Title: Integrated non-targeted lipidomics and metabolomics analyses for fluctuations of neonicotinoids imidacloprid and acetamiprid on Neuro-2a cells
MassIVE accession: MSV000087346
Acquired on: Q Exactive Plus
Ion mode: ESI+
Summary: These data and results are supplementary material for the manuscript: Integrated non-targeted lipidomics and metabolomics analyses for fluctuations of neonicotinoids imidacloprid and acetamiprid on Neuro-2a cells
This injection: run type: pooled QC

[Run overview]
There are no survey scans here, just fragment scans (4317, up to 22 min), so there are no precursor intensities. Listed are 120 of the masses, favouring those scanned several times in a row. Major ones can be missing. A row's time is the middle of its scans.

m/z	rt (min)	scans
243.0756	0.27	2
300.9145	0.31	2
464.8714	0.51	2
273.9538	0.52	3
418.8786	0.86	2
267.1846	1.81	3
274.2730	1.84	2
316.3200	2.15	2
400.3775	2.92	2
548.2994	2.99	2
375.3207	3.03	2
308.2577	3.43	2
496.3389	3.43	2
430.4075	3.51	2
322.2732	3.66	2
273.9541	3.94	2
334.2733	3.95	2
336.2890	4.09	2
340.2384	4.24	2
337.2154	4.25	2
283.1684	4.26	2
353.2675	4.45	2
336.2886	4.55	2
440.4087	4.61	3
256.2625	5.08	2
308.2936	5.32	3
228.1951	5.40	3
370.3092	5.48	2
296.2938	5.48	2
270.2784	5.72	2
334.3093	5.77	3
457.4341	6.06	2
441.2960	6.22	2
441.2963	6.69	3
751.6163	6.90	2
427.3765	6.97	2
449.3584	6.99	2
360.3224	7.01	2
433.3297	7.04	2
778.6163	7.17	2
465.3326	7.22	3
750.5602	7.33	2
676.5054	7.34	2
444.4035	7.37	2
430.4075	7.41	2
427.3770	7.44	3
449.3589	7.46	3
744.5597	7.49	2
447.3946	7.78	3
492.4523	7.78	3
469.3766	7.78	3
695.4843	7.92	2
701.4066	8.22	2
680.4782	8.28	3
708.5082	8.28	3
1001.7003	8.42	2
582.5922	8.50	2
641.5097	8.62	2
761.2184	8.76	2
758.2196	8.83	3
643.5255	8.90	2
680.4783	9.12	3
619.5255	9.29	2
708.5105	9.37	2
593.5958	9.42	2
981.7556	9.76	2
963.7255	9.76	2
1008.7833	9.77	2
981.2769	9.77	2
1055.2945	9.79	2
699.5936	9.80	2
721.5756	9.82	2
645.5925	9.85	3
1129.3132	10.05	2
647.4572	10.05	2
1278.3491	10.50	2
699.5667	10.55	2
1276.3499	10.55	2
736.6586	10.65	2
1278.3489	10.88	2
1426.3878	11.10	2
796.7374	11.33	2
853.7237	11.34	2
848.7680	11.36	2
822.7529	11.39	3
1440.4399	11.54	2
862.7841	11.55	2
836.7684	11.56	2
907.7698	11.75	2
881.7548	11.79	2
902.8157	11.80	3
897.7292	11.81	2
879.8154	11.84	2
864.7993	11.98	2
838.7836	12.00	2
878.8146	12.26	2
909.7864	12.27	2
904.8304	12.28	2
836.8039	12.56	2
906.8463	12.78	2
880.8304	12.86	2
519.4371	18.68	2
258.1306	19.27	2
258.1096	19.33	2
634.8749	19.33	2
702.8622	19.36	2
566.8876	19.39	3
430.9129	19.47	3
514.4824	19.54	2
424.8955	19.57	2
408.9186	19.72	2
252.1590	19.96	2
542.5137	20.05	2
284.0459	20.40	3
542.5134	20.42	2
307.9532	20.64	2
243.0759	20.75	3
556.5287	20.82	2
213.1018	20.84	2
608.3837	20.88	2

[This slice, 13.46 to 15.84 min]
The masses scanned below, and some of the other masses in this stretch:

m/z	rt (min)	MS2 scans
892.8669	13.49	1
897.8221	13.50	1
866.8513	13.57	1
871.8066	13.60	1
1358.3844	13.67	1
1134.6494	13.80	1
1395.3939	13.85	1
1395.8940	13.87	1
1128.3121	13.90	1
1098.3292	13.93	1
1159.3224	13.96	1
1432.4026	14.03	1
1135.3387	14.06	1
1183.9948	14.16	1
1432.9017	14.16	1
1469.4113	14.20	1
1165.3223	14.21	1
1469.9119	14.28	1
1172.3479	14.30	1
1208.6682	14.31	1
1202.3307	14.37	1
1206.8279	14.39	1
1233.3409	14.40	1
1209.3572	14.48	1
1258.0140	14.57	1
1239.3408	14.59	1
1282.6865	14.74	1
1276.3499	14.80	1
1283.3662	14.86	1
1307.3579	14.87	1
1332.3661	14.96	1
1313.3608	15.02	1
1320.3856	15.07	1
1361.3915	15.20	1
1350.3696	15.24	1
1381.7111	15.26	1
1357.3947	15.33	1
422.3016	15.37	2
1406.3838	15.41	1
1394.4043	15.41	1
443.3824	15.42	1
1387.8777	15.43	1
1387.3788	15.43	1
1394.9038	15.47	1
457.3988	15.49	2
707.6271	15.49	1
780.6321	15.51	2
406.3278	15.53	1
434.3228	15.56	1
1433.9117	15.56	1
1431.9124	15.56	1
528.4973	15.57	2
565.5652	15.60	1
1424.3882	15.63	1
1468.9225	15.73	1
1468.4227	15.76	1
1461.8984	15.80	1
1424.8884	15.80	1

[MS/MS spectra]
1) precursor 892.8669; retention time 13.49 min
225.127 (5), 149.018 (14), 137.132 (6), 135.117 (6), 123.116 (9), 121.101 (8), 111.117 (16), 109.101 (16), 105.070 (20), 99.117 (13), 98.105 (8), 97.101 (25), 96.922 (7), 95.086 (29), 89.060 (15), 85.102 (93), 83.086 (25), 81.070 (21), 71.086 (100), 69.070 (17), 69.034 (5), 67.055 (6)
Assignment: Low-mass fragments fit 97.101 C7H13+, 95.086 C7H11+, 85.102 C6H13+, 83.086 C6H11+, 71.086 C5H11+. Formula: undetermined. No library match.

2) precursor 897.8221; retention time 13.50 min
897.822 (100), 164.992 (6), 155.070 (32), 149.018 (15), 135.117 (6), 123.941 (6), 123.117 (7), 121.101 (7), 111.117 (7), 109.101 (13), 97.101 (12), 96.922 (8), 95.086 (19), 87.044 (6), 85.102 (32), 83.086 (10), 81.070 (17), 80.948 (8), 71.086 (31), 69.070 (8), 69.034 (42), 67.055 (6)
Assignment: Low-mass fragments fit 155.070 C8H11O3+, 95.086 C7H11+, 85.102 C6H13+, 71.086 C5H11+, 69.034 C4H5O+. Formula: undetermined. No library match.

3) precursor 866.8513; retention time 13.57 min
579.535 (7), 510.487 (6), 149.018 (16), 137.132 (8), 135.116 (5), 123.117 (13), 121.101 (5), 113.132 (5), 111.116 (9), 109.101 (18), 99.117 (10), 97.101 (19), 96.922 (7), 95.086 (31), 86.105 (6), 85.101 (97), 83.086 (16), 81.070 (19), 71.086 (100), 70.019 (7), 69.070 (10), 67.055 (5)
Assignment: Best ion formula, uncertain: C55H112NO5+.

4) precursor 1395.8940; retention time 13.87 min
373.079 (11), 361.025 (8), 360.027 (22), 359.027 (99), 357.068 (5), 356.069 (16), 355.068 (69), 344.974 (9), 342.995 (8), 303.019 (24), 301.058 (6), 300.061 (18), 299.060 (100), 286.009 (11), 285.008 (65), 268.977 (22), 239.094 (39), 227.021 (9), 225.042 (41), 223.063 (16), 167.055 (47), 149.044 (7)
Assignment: Likely siloxane background ion.

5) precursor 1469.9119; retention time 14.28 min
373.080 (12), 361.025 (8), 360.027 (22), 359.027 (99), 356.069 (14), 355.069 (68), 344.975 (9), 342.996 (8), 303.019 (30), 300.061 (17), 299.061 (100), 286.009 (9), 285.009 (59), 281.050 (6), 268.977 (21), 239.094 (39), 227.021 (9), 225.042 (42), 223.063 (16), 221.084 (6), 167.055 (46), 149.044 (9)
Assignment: Likely siloxane background ion.

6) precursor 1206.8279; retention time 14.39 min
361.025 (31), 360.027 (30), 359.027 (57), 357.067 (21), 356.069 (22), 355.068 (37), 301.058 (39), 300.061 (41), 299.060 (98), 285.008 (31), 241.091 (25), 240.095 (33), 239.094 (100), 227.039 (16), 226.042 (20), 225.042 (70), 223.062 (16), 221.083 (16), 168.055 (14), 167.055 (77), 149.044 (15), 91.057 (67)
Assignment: Low-mass fragments fit 168.055 C10H6N3+. Formula: undetermined. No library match.

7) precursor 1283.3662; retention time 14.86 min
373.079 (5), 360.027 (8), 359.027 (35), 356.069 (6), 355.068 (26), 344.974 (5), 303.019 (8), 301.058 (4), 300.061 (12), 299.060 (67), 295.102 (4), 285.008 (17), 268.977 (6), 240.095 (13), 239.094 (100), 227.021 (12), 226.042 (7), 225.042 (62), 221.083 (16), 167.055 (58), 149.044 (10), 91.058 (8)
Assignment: Likely siloxane background ion.

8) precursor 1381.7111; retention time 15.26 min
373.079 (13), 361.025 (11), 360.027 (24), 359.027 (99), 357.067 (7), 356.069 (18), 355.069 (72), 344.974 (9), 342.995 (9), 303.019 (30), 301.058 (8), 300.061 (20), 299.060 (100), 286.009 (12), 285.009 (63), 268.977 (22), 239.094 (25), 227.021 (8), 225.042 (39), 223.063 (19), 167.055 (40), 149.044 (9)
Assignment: Likely siloxane background ion.

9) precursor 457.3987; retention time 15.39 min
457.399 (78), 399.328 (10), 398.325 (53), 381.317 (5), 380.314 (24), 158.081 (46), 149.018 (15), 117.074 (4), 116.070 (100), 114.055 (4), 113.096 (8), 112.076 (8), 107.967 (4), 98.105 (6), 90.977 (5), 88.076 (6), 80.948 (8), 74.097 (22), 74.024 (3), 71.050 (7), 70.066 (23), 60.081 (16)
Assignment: Low-mass fragments fit 116.070 C5H10NO2+, 113.096 C7H13O+, 112.076 C6H10NO+, 74.097 C4H12N+, 70.066 C4H8N+. Candidate ion formulas, none certain: C26H53N2O4+ 0.46. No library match.

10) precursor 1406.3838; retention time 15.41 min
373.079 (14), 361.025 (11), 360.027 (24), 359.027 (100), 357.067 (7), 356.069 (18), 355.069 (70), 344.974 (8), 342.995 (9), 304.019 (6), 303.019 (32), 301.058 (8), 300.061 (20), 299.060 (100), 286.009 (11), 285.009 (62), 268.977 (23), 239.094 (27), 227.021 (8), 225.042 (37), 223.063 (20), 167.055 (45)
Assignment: Likely siloxane background ion.

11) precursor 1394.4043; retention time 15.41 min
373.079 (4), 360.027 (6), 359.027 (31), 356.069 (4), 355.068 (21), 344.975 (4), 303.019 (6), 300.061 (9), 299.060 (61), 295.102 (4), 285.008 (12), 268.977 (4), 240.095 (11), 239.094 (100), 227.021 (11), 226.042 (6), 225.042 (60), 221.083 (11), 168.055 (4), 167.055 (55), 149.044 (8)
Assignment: Likely siloxane background ion.

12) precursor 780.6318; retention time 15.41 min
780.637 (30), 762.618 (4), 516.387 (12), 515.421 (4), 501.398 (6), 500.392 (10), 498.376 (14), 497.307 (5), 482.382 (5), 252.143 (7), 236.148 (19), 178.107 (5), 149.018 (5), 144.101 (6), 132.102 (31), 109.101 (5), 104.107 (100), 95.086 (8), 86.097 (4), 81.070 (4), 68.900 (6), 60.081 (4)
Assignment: Likely formula C46H85NO8 ([M+H]+, ion C46H86NO8+).

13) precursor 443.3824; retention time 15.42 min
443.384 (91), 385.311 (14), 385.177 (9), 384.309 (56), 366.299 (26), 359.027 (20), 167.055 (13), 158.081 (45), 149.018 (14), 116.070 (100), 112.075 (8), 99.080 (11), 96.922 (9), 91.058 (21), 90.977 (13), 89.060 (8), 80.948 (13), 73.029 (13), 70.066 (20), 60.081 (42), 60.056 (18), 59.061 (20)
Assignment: Neutral losses: C3H9N to 384.309. Low-mass fragments fit 116.070 C5H10NO2+, 99.080 C6H11O+, 73.029 C3H5O2+, 70.066 C4H8N+, 60.081 C3H10N+. Candidate ion formulas, none certain: C25H51N2O4+ 0.62. Top candidate: [M+H]+ of C25H50N2O4. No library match.

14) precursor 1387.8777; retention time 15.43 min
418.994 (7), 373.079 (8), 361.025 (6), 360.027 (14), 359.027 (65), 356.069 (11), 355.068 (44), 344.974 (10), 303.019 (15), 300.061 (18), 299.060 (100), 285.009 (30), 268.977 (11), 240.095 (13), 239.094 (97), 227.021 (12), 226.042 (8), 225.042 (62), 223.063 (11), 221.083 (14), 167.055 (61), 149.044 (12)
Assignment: Likely siloxane background ion.

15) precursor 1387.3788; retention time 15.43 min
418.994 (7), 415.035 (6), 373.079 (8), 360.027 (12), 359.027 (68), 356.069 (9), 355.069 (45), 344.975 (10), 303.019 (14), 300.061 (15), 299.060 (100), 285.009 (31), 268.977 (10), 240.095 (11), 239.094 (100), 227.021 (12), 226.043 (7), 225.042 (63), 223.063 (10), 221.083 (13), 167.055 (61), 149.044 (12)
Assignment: Likely siloxane background ion.

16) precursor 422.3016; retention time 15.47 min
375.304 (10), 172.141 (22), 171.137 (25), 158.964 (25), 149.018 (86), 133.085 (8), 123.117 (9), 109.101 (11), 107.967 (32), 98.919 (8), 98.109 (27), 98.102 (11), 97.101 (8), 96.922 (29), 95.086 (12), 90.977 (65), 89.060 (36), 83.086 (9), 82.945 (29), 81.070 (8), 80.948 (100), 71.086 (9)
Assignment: Low-mass fragments fit 109.101 C8H13+, 95.086 C7H11+, 89.060 C4H9O2+, 83.086 C6H11+, 71.086 C5H11+. Formula: undetermined. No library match.

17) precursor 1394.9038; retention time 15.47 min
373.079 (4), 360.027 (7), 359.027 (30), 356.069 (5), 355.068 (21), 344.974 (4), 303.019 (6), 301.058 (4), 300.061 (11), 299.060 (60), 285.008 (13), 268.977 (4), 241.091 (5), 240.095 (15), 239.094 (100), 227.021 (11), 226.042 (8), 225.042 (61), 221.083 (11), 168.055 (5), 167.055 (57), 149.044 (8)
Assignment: Likely siloxane background ion.

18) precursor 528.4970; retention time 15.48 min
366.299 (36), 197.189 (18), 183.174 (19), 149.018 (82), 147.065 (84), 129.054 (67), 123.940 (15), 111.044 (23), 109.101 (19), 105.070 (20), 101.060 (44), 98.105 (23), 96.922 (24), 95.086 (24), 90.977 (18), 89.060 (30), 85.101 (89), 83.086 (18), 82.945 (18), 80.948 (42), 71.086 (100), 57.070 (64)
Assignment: Best ion formula, uncertain: C32H66NO4+. This ion alone may not settle the call.

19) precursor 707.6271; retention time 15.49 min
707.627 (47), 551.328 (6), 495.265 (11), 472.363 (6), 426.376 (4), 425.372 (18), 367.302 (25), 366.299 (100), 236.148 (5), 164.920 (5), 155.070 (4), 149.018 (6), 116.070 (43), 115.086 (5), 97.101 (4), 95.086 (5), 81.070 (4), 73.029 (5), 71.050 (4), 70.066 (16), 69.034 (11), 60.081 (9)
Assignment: Low-mass fragments fit 116.070 C5H10NO2+, 95.086 C7H11+, 70.066 C4H8N+, 69.034 C4H5O+, 60.081 C3H10N+. Candidate ion formulas, none certain: C43H83N2O5+ 0.75. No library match.

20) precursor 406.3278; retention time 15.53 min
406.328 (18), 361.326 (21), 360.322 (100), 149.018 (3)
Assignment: Best ion formula, uncertain: C23H45NNaO3+.

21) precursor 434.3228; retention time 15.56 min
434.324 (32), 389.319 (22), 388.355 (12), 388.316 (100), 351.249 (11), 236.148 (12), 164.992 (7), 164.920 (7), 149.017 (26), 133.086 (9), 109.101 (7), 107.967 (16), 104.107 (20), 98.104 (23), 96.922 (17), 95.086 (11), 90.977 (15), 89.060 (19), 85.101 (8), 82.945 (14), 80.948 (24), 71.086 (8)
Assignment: Low-mass fragments fit 133.086 C6H13O3+, 104.107 C5H14NO+, 95.086 C7H11+, 89.060 C4H9O2+, 85.101 C6H13+. Formula: undetermined. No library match.

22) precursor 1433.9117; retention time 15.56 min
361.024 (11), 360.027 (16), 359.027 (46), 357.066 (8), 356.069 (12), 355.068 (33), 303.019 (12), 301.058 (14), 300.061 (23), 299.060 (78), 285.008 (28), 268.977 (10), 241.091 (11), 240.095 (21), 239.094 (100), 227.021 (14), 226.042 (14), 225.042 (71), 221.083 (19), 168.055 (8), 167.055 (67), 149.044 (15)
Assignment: Likely siloxane background ion.

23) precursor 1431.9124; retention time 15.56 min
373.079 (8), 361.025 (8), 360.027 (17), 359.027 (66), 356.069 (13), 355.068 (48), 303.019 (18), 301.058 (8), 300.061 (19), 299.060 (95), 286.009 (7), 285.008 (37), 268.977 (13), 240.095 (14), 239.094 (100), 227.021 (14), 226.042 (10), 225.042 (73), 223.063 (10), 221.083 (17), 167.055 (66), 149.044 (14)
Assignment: Likely siloxane background ion.

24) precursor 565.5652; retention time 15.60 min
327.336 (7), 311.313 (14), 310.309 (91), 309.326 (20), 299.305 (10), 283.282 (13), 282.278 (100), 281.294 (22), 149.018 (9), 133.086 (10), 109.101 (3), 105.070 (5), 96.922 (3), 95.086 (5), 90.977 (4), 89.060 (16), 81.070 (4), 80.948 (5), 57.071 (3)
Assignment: Likely N-[2-(hexadecanoylamino)ethyl]octadecanamide, CCCCCCCCCCCCCCCCCC(=O)NCCNC(=O)CCCCCCCCCCCCCCC or a close isomer (C36H72N2O2, [M+H]+).

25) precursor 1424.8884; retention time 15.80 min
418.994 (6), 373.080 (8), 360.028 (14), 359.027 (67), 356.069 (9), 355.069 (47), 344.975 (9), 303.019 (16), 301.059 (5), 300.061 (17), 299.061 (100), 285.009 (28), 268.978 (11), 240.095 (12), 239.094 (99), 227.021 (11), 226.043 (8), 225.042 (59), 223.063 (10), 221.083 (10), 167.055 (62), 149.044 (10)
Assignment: Likely siloxane background ion.

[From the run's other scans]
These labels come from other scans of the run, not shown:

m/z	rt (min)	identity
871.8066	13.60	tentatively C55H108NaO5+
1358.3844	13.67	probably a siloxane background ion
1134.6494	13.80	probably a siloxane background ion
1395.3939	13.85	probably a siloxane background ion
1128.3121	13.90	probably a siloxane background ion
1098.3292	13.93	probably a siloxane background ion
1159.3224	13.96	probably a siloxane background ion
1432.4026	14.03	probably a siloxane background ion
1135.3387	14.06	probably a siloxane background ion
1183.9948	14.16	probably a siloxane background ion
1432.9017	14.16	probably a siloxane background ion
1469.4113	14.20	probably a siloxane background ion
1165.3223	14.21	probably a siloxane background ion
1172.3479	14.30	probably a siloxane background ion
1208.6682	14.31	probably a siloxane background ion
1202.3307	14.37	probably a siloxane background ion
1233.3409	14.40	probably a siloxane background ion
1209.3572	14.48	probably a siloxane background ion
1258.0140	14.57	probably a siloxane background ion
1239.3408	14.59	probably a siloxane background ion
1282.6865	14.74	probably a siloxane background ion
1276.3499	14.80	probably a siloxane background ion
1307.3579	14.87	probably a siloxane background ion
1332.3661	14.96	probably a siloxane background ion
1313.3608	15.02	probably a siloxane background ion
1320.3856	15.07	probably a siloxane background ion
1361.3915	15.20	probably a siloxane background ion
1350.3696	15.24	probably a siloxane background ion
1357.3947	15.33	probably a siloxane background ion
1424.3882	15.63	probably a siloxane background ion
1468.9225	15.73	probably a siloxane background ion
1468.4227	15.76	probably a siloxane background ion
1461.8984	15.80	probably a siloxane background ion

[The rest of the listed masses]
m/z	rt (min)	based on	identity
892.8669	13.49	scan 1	no label
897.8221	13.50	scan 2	no label
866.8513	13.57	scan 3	tentatively C55H112NO5+
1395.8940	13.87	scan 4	probably a siloxane background ion
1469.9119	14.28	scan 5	probably a siloxane background ion
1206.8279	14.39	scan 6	no label
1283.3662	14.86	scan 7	probably a siloxane background ion
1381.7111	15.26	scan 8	probably a siloxane background ion
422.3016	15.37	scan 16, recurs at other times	no label (perhaps background, or a peak's tail)
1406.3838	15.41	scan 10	probably a siloxane background ion
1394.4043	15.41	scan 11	probably a siloxane background ion
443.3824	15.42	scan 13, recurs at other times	no label (perhaps background, or a peak's tail)
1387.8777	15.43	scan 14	probably a siloxane background ion
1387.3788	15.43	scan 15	probably a siloxane background ion
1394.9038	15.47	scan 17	probably a siloxane background ion
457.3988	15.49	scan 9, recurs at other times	no label (perhaps background, or a peak's tail)
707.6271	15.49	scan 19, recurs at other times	no label (perhaps background, or a peak's tail)
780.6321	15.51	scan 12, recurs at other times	probably C46H85NO8 [M+H]+ (perhaps background, or a peak's tail)
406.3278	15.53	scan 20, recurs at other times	tentatively C23H45NNaO3+ (perhaps background, or a peak's tail)
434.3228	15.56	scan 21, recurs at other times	no label (perhaps background, or a peak's tail)
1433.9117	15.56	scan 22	probably a siloxane background ion
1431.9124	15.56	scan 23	probably a siloxane background ion
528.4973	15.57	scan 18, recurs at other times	tentatively C32H66NO4+ (perhaps background, or a peak's tail)
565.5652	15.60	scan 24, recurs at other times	likely N-[2-(hexadecanoylamino)ethyl]octadecanamide or an isomer, C36H72N2O2 [M+H]+, usually a lab contaminant (perhaps background, or a peak's tail)
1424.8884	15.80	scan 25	probably a siloxane background ion